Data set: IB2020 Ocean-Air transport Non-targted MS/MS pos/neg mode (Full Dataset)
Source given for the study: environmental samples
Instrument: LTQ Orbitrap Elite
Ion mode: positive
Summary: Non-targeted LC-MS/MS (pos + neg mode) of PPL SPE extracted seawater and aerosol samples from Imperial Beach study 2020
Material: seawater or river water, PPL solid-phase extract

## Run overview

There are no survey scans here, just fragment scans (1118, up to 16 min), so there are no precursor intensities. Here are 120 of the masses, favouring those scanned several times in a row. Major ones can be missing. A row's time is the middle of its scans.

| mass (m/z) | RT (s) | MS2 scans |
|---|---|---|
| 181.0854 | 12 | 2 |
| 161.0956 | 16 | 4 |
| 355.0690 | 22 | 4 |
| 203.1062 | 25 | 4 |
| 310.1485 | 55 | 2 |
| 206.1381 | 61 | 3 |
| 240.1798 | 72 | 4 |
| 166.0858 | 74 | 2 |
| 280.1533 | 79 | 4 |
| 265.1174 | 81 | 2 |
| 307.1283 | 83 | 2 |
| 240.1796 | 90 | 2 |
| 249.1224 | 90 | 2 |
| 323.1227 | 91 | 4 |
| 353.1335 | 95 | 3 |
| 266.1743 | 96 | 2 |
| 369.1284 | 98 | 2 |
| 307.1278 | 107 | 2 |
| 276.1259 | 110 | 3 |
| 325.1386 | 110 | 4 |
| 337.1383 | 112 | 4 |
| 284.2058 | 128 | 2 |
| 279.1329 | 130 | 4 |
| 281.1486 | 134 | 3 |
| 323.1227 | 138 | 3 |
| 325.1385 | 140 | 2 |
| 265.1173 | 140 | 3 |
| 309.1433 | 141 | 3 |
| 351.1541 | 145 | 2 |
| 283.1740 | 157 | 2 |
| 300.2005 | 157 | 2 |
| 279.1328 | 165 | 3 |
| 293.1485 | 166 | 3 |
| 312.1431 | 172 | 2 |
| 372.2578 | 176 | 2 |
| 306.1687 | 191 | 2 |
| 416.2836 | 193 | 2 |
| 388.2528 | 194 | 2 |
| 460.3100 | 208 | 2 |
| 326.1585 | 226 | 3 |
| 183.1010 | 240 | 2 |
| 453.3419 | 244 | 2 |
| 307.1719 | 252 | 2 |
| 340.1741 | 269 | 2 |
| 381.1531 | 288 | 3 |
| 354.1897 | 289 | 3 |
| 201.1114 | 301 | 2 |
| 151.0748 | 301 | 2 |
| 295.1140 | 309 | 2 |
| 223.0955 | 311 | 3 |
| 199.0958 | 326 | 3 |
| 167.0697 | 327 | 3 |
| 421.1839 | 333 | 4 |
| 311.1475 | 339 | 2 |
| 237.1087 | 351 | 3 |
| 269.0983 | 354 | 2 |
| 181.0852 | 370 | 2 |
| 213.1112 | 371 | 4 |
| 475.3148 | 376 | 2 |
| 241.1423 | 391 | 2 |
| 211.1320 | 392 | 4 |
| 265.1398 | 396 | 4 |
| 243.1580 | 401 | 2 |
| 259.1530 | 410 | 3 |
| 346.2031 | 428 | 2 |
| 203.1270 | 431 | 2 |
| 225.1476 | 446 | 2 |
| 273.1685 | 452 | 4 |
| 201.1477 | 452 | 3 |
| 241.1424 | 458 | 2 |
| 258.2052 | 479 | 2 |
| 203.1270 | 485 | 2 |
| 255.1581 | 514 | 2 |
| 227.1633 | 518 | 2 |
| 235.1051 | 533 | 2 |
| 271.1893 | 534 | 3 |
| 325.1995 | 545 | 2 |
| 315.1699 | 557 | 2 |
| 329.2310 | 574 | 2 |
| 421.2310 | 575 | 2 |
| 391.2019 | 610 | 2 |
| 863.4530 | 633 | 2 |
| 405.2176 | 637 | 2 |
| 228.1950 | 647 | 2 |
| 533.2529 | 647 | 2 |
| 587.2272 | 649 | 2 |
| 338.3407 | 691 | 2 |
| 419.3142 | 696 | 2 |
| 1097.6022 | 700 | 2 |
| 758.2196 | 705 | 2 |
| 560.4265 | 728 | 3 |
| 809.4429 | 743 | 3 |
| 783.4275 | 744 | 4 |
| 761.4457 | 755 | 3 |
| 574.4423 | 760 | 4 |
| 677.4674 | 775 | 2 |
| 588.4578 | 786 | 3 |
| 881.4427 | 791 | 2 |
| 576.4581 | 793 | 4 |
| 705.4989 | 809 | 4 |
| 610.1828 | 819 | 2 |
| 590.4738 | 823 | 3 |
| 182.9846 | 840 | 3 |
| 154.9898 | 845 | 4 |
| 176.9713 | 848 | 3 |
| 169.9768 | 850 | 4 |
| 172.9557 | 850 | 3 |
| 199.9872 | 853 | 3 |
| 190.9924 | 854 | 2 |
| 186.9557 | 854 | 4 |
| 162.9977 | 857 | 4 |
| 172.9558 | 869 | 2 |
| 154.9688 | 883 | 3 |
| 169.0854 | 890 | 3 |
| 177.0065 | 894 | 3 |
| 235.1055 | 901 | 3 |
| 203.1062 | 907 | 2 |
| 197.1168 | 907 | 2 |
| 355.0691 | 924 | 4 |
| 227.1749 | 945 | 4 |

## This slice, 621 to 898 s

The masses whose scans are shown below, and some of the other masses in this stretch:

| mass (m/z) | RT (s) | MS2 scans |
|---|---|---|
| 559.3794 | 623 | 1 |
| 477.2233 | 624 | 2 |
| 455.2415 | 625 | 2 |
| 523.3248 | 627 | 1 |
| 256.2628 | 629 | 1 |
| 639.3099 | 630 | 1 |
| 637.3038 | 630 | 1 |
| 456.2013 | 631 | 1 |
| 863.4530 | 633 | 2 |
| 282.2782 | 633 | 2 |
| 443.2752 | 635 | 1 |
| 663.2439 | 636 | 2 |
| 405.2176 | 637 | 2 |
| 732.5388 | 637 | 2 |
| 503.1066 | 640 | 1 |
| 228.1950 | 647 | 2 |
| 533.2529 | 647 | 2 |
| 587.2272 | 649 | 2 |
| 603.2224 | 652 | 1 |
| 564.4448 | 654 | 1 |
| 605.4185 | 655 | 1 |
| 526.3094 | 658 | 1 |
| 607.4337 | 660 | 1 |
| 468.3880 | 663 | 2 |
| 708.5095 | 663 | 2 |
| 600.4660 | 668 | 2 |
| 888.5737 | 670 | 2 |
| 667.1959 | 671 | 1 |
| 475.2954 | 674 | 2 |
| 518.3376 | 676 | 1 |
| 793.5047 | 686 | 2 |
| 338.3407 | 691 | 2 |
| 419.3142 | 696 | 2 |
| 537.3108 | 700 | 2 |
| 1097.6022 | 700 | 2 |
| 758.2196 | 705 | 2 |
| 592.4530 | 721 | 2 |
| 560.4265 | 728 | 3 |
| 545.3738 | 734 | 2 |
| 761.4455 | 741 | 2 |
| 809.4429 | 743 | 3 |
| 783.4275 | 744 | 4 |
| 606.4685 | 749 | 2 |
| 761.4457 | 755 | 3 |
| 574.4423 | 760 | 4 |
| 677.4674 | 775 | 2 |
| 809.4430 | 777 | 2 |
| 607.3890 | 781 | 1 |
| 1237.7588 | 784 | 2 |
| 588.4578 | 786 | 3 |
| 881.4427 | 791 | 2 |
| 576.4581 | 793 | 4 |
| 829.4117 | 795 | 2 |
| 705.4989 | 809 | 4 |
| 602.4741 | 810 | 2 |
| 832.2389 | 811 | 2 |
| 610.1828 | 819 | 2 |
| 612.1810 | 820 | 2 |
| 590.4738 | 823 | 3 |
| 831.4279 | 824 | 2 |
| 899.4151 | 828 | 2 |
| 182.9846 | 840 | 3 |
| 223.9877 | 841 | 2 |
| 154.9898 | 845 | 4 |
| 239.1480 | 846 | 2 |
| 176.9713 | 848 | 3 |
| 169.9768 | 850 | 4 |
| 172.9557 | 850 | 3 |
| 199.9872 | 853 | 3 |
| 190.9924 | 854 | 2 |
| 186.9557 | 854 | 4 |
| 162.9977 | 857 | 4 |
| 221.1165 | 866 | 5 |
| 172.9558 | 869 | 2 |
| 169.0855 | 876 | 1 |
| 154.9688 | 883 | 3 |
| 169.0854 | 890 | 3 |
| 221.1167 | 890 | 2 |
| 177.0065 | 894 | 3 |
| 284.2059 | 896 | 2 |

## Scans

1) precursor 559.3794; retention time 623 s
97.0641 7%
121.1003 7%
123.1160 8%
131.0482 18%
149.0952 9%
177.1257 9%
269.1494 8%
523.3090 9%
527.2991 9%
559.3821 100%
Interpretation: By mass alone: 149.0952 C10H13O+, 123.1160 C9H15+, 121.1003 C9H13+, 97.0641 C6H9O+. Formula: undetermined. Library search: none.

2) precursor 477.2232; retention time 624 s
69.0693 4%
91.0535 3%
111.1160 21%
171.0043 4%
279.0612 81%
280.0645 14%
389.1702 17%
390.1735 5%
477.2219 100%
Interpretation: Tentatively CC(C)C(=O)OCC(C)(C)C(OC(=O)c1ccccc1C(=O)OCc1ccccc1)C(C)C or a related isomer (C27H34O6, [M+Na]+). Likely class: Benzene and substituted derivatives.
Assigned peaks:
  69.0693 = C5H9+
  111.1160 = C8H15+
  279.0612 = C15H12NaO4+
  389.1702 = C23H26NaO4+ (C4H8O2 lost)
  477.2219 = C27H34NaO6+ (precursor)

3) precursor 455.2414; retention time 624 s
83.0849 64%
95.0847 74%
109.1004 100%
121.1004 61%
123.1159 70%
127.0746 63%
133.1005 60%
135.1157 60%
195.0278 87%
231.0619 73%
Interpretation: Comes out with scan 2, and the two masses fit one molecule, C27H34O6, as [M+Na]+ there and [M+H]+ here. The ion is then C27H35O6+.
Assigned peaks:
  83.0849 = C6H11+
  95.0847 = C7H11+
  109.1004 = C8H13+
  121.1004 = C9H13+
  123.1159 = C9H15+
  127.0746 = C7H11O2+
  133.1005 = C10H13+
  135.1157 = C10H15+
  195.0278 = C9H7O5+

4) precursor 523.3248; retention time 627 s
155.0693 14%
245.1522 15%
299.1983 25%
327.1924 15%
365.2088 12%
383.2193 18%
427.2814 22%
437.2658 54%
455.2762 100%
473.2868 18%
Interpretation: Likely formula C29H46O8 ([M+H]+, ion C29H47O8+).
Assigned peaks:
  155.0693 = C8H11O3+
  245.1522 = C16H21O2+
  299.1983 = C20H27O2+
  427.2814 = C27H39O4+
  437.2658 = C28H37O4+
  455.2762 = C28H39O5+
  473.2868 = C28H41O6+

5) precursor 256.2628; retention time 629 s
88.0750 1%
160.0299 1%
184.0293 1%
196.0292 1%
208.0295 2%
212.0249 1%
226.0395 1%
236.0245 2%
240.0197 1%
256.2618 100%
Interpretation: Ion formula probably C16H34NO+. This scan alone may not settle the call.

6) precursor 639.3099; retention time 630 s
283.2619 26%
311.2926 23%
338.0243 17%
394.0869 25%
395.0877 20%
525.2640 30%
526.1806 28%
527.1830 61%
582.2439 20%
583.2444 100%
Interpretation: Ion formula probably C33H51O8P2+. The selected precursor is its M+2 isotope peak.

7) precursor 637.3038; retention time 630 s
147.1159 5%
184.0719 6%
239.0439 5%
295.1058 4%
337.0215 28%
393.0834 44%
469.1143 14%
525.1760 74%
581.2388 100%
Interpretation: Tentatively CC(C)(C)c1ccc(OP2(=O)OCC3(CO2)COP(=O)(Oc2ccc(C(C)(C)C)cc2C(C)(C)C)OC3)c(C(C)(C)C)c1 (C33H50O8P2, [M+H]+).
Possible structures for C33H50O8P2 [M+H]+ (probability):
  CC(C)(C)c1ccc(OP2(=O)OCC3(CO2)COP(=O)(Oc2ccc(C(C)(C)C)cc2C(C)(C)C)OC3)c(C(C)(C)C)c1: 64%
  none of these: 36%
Assigned peaks:
  147.1159 = C11H15+
  295.1058 = C8H25O7P2+
  337.0215 = C11H15O8P2+
  393.0834 = C15H23O8P2+
  469.1143 = C21H27O8P2+
  525.1760 = C25H35O8P2+
  581.2388 = C29H43O8P2+ (C4H8 lost)

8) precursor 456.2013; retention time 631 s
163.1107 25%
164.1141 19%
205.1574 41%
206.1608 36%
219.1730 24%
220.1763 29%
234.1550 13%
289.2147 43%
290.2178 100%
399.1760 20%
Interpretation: Ion formula probably C26H34NO2S2+. This scan alone may not settle the call. Much of the strong signal is not assigned to this ion.

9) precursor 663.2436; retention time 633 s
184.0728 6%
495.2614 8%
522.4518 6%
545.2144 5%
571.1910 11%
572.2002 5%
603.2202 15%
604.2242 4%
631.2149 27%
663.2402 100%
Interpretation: Likely formula C37H34N4O8 ([M+H]+, ion C37H35N4O8+). This scan alone may not settle the call.
Assigned peaks:
  571.1910 = C31H29N3O8+•
  572.2002 = C31H30N3O8+ (C6H5N lost)
  603.2202 = C35H31N4O6+ (C2H4O2 lost)
  631.2149 = C36H31N4O7+ (CH4O lost)
  663.2402 = C37H35N4O8+ (precursor)

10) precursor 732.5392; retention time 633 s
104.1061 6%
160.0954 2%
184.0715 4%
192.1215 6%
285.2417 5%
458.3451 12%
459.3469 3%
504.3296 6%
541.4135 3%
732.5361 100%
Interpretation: By mass alone: 160.0954 C7H14NO3+, 104.1061 C5H14NO+. Commonly read as 104.1061 (choline), though other structures fit. Formula: undetermined. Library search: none.

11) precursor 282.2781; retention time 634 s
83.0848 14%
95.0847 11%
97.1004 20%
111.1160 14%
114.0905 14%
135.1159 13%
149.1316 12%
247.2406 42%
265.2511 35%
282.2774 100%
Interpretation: A weak lead: FA 18:1 amide, C18H35NO, [M+H]+.
Assigned peaks:
  83.0848 = C6H11+
  95.0847 = C7H11+
  97.1004 = C7H13+
  111.1160 = C8H15+
  114.0905 = C6H12NO+
  135.1159 = C10H15+
  149.1316 = C11H17+
  247.2406 = C18H31+ (H2O + NH3 lost)
  265.2511 = C18H33O+ (NH3 lost)
  282.2774 = C18H36NO+ (precursor)

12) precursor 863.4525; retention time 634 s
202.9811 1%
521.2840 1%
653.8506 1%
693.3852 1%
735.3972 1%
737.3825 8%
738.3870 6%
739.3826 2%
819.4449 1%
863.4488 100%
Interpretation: Ion formula probably C47H68NaO13+. Another ion of the same compound would help confirm this.

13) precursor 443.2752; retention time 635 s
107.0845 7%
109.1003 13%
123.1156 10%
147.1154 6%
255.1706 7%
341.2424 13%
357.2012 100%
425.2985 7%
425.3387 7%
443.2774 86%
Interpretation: Likely formula C25H40O5 ([M+Na]+, ion C25H40NaO5+). Likely class: Prenol lipids.
Assigned peaks:
  107.0845 = C8H11+
  109.1003 = C8H13+
  123.1156 = C9H15+
  147.1154 = C11H15+
  255.1706 = C16H24NaO+
  341.2424 = C21H34NaO2+
  357.2012 = C20H30NaO4+ (C5H10O lost)
  443.2774 = C25H40NaO5+ (precursor)

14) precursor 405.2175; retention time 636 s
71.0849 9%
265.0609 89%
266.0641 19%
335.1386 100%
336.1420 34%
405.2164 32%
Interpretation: Likely formula C23H33O4P ([M+H]+, ion C23H34O4P+). Likely class: Organic phosphoric acids and derivatives.
Possible structures for C23H33O4P [M+H]+ (probability):
  CCC(C)(C)c1ccc(OP(=O)(OC)Oc2ccc(C(C)(C)CC)cc2)cc1 (in silico): 17%
  none of these: 83%
Assigned peaks:
  71.0849 = C5H11+
  265.0609 = C13H14O4P+
  335.1386 = C18H24O4P+ (C5H10 lost)
  405.2164 = C23H34O4P+ (precursor)

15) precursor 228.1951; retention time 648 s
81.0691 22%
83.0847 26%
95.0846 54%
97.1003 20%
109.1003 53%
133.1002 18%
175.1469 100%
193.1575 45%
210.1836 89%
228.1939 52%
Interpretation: Composition C13H26NO2+; not identified further. Likely class: Fatty Acyls.
Assigned peaks:
  81.0691 = C6H9+
  83.0847 = C6H11+
  95.0846 = C7H11+
  97.1003 = C7H13+
  109.1003 = C8H13+
  133.1002 = C10H13+
  175.1469 = C13H19+ (2 H2O + NH3 lost)
  193.1575 = C13H21O+ (H2O + NH3 lost)
  210.1836 = C13H24NO+ (H2O lost)
  228.1939 = C13H26NO2+ (precursor)

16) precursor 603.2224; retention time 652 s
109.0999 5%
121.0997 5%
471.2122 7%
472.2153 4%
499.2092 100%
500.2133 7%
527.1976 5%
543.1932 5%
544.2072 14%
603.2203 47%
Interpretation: Ranked ion formulas (unconfirmed): C30H34F3N4O4S+, score 0.33. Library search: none.

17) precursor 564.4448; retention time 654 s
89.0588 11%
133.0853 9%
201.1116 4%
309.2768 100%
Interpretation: [M+NH4]+ of C30H58O8; probably CCCCCCCCC=CCCCCCCCC(=O)OCCOCCOCCOCCOCCOCCO or a near isomer. Likely class: Fatty Acyls.
Assigned peaks:
  309.2768 = C20H37O2+

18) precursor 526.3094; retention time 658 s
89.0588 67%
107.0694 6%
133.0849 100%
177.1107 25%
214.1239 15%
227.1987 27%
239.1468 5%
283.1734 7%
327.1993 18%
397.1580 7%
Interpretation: By mass alone: 133.0849 C6H13O3+, 107.0694 C4H11O3+, 89.0588 C4H9O2+. Commonly read as 133.0849 (polyethylene glycol unit), 89.0588 (polyethylene glycol unit), though other structures fit. Formula: undetermined. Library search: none.

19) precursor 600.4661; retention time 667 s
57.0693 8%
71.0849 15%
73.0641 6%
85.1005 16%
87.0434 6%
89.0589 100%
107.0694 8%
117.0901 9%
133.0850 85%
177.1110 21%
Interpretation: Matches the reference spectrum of Polidocanol. Formula C30H62O10, ion [M+NH4]+, structure CCCCCCCCCCCCOCCOCCOCCOCCOCCOCCOCCOCCOCCO. The spectrum does not place double bonds or branches. Belongs to Organic oxygen compounds > Organooxygen compounds.
Assigned peaks:
  57.0693 = C4H9+
  71.0849 = C5H11+
  73.0641 = C4H9O+
  85.1005 = C6H13+
  87.0434 = C4H7O2+
  89.0589 = C4H9O2+
  107.0694 = C4H11O3+
  117.0901 = C6H13O2+
  133.0850 = C6H13O3+
  177.1110 = C8H17O4+

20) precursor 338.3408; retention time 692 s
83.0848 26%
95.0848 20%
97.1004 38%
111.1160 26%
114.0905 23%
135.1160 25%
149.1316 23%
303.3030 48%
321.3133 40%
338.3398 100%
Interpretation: Lipid FA 22:1 amide (C22H43NO, [M+H]+), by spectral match. Double-bond position and branching are not determined. (fatty acid amide).
Assigned peaks:
  83.0848 = C6H11+
  95.0848 = C7H11+
  97.1004 = C7H13+
  111.1160 = C8H15+
  114.0905 = C6H12NO+
  135.1160 = C10H15+
  149.1316 = C11H17+
  303.3030 = C22H39+ (H2O + NH3 lost)
  321.3133 = C22H41O+ (NH3 lost)
  338.3398 = C22H44NO+ (precursor)

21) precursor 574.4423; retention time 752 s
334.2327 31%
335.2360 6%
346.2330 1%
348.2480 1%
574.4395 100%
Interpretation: Likely formula C33H61NO5 ([M+Na]+, ion C33H61NNaO5+). Likely class: Carboxylic acids and derivatives.
Possible structures for C33H61NO5 [M+Na]+ (probability):
  CC(C)CCCCCCCC=CCCC(=O)OC(CCCCCCCCCCC(C)C)CC(=O)NCC(=O)O: 24%
  2-[8-[(Z)-pentadec-9-enoyl]oxyhexadecanoylamino]acetic acid, CCCCCC=CCCCCCCCC(=O)OC(CCCCCCCC)CCCCCCC(=O)NCC(=O)O: 13%
  none of these: 63%
Assigned peaks:
  334.2327 = C18H33NNaO3+
  574.4395 = C33H61NNaO5+ (precursor)

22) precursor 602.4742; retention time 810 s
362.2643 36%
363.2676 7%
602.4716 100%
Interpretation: Likely formula C35H65NO5 ([M+Na]+, ion C35H65NNaO5+).
Possible structures for C35H65NO5 [M+Na]+ (probability):
  COC(=O)CNC(=O)CC(CCCCCCCCCCCC(C)C)OC(=O)CCC=CCCCCCCCC(C)C: 13%
  2-[9-[(Z)-pentadec-9-enoyl]oxyoctadecanoylamino]acetic acid, CCCCCC=CCCCCCCCC(=O)OC(CCCCCCCCC)CCCCCCCC(=O)NCC(=O)O: 12%
  CC(C)CCCCCCCC=CCCC(=O)OC(CCCCCCCCCCCCC(C)C)CC(=O)NCC(=O)O (in silico): 7%
  none of these: 68%
Assigned peaks:
  362.2643 = C20H37NNaO3+
  602.4716 = C35H65NNaO5+ (precursor)

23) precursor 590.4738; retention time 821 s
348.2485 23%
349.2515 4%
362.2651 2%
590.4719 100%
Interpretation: Likely formula C34H65NO5 ([M+Na]+, ion C34H65NNaO5+). Likely class: Carboxylic acids and derivatives.
Assigned peaks:
  348.2485 = C19H35NNaO3+
  362.2651 = C20H37NNaO3+
  590.4719 = C34H65NNaO5+ (precursor)

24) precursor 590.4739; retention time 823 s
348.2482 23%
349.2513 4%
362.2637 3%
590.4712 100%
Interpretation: Likely formula C34H65NO5 ([M+Na]+, ion C34H65NNaO5+). Likely class: Carboxylic acids and derivatives.
Assigned peaks:
  348.2482 = C19H35NNaO3+
  362.2637 = C20H37NNaO3+
  590.4712 = C34H65NNaO5+ (precursor)

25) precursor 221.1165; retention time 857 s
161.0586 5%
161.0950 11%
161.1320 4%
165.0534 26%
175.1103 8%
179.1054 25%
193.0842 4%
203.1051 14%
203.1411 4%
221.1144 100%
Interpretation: Composition C13H17O3+; not identified further.
Assigned peaks:
  161.0586 = C10H9O2+ (C3H8O lost)
  161.0950 = C11H13O+ (C2H4O2 lost)
  165.0534 = C9H9O3+ (C4H8 lost)
  175.1103 = C12H15O+ (CH2O2 lost)
  179.1054 = C11H15O2+ (C2H2O lost)
  193.0842 = C11H13O3+ (C2H4 lost)
  203.1051 = C13H15O2+ (H2O lost)
  221.1144 = C13H17O3+ (precursor)

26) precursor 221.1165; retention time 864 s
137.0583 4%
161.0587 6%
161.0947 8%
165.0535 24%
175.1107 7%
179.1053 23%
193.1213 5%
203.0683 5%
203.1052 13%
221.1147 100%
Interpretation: Composition C13H17O3+; not identified further.
Assigned peaks:
  137.0583 = C8H9O2+ (C5H8O lost)
  161.0587 = C10H9O2+ (C3H8O lost)
  161.0947 = C11H13O+ (C2H4O2 lost)
  165.0535 = C9H9O3+ (C4H8 lost)
  175.1107 = C12H15O+ (CH2O2 lost)
  179.1053 = C11H15O2+ (C2H2O lost)
  193.1213 = C12H17O2+ (CO lost)
  203.1052 = C13H15O2+ (H2O lost)
  221.1147 = C13H17O3+ (precursor)

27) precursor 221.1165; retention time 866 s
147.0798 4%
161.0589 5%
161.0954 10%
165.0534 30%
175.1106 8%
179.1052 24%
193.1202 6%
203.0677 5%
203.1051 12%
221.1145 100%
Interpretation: Composition C13H17O3+; not identified further.
Assigned peaks:
  147.0798 = C10H11O+ (C3H6O2 lost)
  161.0589 = C10H9O2+ (C3H8O lost)
  161.0954 = C11H13O+ (C2H4O2 lost)
  165.0534 = C9H9O3+ (C4H8 lost)
  175.1106 = C12H15O+ (CH2O2 lost)
  179.1052 = C11H15O2+ (C2H2O lost)
  193.1202 = C12H17O2+ (CO lost)
  203.1051 = C13H15O2+ (H2O lost)
  221.1145 = C13H17O3+ (precursor)

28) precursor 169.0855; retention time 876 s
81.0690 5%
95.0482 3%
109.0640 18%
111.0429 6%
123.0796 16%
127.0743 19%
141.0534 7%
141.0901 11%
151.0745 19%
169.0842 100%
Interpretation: Likely formula C9H12O3 ([M+H]+, ion C9H13O3+).
Possible structures for C9H12O3 [M+H]+ (probability):
  3-methyl-2-(3-oxobutyl)-2H-furan-5-one, CC(=O)CCC1OC(=O)C=C1C: 11%
  3,5-dimethyl-5-(2-oxopropyl)furan-2-one, CC(=O)CC1(C)C=C(C)C(=O)O1: 4%
  8-oxaspiro[4.5]decane-7,9-dione, O=C1CC2(CCCC2)CC(=O)O1: 3%
  none of these: 82%
Assigned peaks:
  81.0690 = C6H9+ (C3H4O3 lost)
  95.0482 = C6H7O+ (C3H6O2 lost)
  109.0640 = C7H9O+ (C2H4O2 lost)
  111.0429 = C6H7O2+ (C3H6O lost)
  123.0796 = C8H11O+ (CH2O2 lost)
  127.0743 = C7H11O2+ (C2H2O lost)
  141.0534 = C7H9O3+ (C2H4 lost)
  141.0901 = C8H13O2+ (CO lost)
  151.0745 = C9H11O2+ (H2O lost)
  169.0842 = C9H13O3+ (precursor)

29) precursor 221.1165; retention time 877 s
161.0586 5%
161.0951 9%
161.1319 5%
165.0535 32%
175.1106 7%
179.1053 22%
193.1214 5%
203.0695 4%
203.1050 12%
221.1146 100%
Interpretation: Composition C13H17O3+; not identified further.
Assigned peaks:
  161.0586 = C10H9O2+ (C3H8O lost)
  161.0951 = C11H13O+ (C2H4O2 lost)
  165.0535 = C9H9O3+ (C4H8 lost)
  175.1106 = C12H15O+ (CH2O2 lost)
  179.1053 = C11H15O2+ (C2H2O lost)
  193.1214 = C12H17O2+ (CO lost)
  203.1050 = C13H15O2+ (H2O lost)
  221.1146 = C13H17O3+ (precursor)

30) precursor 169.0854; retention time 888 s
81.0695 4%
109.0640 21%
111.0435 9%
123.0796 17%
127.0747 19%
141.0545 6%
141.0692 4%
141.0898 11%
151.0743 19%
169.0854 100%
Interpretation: Likely formula C9H12O3 ([M+H]+, ion C9H13O3+).
Possible structures for C9H12O3 [M+H]+ (probability):
  3-methyl-2-(3-oxobutyl)-2H-furan-5-one, CC(=O)CCC1OC(=O)C=C1C: 11%
  3,5-dimethyl-5-(2-oxopropyl)furan-2-one, CC(=O)CC1(C)C=C(C)C(=O)O1: 4%
  8-oxaspiro[4.5]decane-7,9-dione, O=C1CC2(CCCC2)CC(=O)O1: 3%
  none of these: 82%
Assigned peaks:
  81.0695 = C6H9+ (C3H4O3 lost)
  109.0640 = C7H9O+ (C2H4O2 lost)
  111.0435 = C6H7O2+ (C3H6O lost)
  123.0796 = C8H11O+ (CH2O2 lost)
  127.0747 = C7H11O2+ (C2H2O lost)
  141.0545 = C7H9O3+ (C2H4 lost)
  141.0898 = C8H13O2+ (CO lost)
  151.0743 = C9H11O2+ (H2O lost)
  169.0854 = C9H13O3+ (precursor)

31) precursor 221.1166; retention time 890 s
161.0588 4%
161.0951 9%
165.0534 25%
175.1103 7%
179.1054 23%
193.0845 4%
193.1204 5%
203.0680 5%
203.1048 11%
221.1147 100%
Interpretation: Composition C13H17O3+; not identified further.
Assigned peaks:
  161.0588 = C10H9O2+ (C3H8O lost)
  161.0951 = C11H13O+ (C2H4O2 lost)
  165.0534 = C9H9O3+ (C4H8 lost)
  175.1103 = C12H15O+ (CH2O2 lost)
  179.1054 = C11H15O2+ (C2H2O lost)
  193.0845 = C11H13O3+ (C2H4 lost)
  193.1204 = C12H17O2+ (CO lost)
  203.1048 = C13H15O2+ (H2O lost)
  221.1147 = C13H17O3+ (precursor)

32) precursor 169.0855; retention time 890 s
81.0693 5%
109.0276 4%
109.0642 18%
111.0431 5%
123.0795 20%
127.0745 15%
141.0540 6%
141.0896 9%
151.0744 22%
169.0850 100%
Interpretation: Likely formula C9H12O3 ([M+H]+, ion C9H13O3+).
Possible structures for C9H12O3 [M+H]+ (probability):
  3-methyl-2-(3-oxobutyl)-2H-furan-5-one, CC(=O)CCC1OC(=O)C=C1C: 11%
  3,5-dimethyl-5-(2-oxopropyl)furan-2-one, CC(=O)CC1(C)C=C(C)C(=O)O1: 4%
  8-oxaspiro[4.5]decane-7,9-dione, O=C1CC2(CCCC2)CC(=O)O1: 3%
  none of these: 82%
Assigned peaks:
  81.0693 = C6H9+ (C3H4O3 lost)
  109.0276 = C6H5O2+ (C3H8O lost)
  109.0642 = C7H9O+ (C2H4O2 lost)
  111.0431 = C6H7O2+ (C3H6O lost)
  123.0795 = C8H11O+ (CH2O2 lost)
  127.0745 = C7H11O2+ (C2H2O lost)
  141.0540 = C7H9O3+ (C2H4 lost)
  141.0896 = C8H13O2+ (CO lost)
  151.0744 = C9H11O2+ (H2O lost)
  169.0850 = C9H13O3+ (precursor)

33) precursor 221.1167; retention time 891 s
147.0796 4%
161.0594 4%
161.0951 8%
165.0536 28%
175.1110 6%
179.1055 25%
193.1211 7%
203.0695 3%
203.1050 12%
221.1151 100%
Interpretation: Composition C13H17O3+; not identified further.
Assigned peaks:
  147.0796 = C10H11O+ (C3H6O2 lost)
  161.0594 = C10H9O2+ (C3H8O lost)
  161.0951 = C11H13O+ (C2H4O2 lost)
  165.0536 = C9H9O3+ (C4H8 lost)
  175.1110 = C12H15O+ (CH2O2 lost)
  179.1055 = C11H15O2+ (C2H2O lost)
  193.1211 = C12H17O2+ (CO lost)
  203.1050 = C13H15O2+ (H2O lost)
  221.1151 = C13H17O3+ (precursor)

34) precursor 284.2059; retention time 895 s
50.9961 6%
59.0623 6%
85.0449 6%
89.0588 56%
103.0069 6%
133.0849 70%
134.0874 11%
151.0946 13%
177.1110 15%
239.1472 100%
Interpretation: Likely formula C12H26O6 ([M+NH4]+, ion C12H30NO6+).
Possible structures for C12H26O6 [M+NH4]+ (probability):
  3,6,9,12,15-Pentaoxaheptadecan-1-ol, CCOCCOCCOCCOCCOCCO: 33%
  none of these: 67%
Assigned peaks:
  89.0588 = C4H9O2+
  133.0849 = C6H13O3+
  151.0946 = C6H15O4+
  239.1472 = C10H23O6+ (C2H7N lost)

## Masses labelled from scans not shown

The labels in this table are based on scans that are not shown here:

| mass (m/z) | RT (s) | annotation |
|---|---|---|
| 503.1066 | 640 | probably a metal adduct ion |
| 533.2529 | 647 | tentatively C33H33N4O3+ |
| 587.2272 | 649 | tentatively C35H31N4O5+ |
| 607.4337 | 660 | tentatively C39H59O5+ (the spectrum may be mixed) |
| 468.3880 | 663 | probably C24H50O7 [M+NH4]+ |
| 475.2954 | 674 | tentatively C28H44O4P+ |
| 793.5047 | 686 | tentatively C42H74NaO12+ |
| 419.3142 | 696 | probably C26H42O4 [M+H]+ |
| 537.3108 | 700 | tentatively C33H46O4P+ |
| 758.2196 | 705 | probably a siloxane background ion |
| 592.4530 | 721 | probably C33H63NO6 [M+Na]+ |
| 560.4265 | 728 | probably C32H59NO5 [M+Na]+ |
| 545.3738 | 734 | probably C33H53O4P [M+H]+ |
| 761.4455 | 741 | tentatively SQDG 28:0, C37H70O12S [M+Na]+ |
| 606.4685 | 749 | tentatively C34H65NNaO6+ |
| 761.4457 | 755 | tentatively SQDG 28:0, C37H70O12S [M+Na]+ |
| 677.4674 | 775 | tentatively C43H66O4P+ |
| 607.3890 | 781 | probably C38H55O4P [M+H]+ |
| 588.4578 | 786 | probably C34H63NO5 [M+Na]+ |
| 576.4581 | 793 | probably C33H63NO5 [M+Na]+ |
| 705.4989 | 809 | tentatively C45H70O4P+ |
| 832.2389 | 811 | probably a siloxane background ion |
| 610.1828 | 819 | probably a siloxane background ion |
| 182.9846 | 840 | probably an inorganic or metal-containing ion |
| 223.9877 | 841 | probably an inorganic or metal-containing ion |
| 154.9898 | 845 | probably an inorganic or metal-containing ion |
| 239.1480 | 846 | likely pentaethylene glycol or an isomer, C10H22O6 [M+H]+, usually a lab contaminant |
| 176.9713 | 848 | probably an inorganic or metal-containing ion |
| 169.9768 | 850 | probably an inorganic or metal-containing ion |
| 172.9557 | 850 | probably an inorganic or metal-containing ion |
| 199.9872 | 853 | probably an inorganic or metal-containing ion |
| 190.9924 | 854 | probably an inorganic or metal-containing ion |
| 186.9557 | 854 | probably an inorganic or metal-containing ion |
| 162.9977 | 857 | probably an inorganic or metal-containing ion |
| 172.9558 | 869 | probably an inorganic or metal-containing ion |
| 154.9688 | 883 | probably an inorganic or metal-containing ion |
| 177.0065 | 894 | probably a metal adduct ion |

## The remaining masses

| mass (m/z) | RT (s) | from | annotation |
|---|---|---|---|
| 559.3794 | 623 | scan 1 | unknown |
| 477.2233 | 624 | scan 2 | tentatively CC(C)C(=O)OCC(C)(C)C(OC(=O)c1ccccc1C(=O)OCc1ccccc1)C(C)C or an isomer, C27H34O6 [M+Na]+, usually a lab contaminant |
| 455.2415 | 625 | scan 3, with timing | probably [M+H]+ of the molecule that gives 477.2233 (C27H34O6), usually a lab contaminant |
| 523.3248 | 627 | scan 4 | probably C29H46O8 [M+H]+ |
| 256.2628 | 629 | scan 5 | tentatively C16H34NO+ |
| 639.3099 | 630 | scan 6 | perhaps an isotope peak of C33H51O8P2+ |
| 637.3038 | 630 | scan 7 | tentatively CC(C)(C)c1ccc(OP2(=O)OCC3(CO2)COP(=O)(Oc2ccc(C(C)(C)C)cc2C(C)(C)C)OC3)c(C(C)(C)C)c1, C33H50O8P2 [M+H]+, usually a lab contaminant |
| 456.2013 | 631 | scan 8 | tentatively C26H34NO2S2+ (the spectrum may be mixed) |
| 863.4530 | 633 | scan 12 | tentatively C47H68NaO13+ |
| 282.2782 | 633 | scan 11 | tentatively FA 18:1 amide, C18H35NO [M+H]+, usually a lab contaminant |
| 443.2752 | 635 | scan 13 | probably C25H40O5 [M+Na]+ |
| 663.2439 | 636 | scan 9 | probably C37H34N4O8 [M+H]+ |
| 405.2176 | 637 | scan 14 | probably C23H33O4P [M+H]+ |
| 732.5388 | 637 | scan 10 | unknown |
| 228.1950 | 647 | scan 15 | C13H26NO2+ |
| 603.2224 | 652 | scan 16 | unknown |
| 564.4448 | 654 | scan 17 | likely CCCCCCCCC=CCCCCCCCC(=O)OCCOCCOCCOCCOCCOCCO or an isomer, C30H58O8 [M+NH4]+, usually a lab contaminant |
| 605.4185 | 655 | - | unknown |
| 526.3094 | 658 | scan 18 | unknown |
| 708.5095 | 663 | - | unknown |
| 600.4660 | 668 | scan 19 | putatively Polidocanol or an isomer, C30H62O10 [M+NH4]+, usually a lab contaminant |
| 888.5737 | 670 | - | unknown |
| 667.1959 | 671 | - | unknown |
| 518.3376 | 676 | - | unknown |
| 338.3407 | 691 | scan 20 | putatively FA 22:1 amide, C22H43NO [M+H]+, usually a lab contaminant |
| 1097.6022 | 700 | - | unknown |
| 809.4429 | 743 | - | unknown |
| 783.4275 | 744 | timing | probably [M+2Na-H]+ of the molecule that gives 761.4455 (tentatively SQDG 28:0) |
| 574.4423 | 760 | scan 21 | probably C33H61NO5 [M+Na]+ |
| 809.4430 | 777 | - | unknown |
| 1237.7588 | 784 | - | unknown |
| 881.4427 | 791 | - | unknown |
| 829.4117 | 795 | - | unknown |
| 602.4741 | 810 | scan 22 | probably C35H65NO5 [M+Na]+ |
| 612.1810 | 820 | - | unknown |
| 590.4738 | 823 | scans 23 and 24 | probably C34H65NO5 [M+Na]+ |
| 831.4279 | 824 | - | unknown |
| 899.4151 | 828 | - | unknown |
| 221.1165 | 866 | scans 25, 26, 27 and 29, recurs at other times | C13H17O3+ (perhaps background, or a peak's tail) |
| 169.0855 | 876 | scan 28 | probably C9H12O3 [M+H]+ |
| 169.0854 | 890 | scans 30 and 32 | probably C9H12O3 [M+H]+ |
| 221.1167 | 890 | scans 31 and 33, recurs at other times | C13H17O3+ (perhaps background, or a peak's tail) |
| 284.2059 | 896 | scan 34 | probably C12H26O6 [M+NH4]+ |

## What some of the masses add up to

- At 624 s, 2 masses probably come from one molecule, tentatively CC(C)C(=O)OCC(C)(C)C(OC(=O)c1ccccc1C(=O)OCc1ccccc1)C(C)C or an isomer (C27H34O6), usually a lab contaminant: 477.2233 [M+Na]+ and 455.2415 [M+H]+.
- At 741 s, 2 masses probably come from one molecule, tentatively SQDG 28:0 (C37H70O12S): 761.4455 [M+Na]+ and 783.4275 [M+2Na-H]+.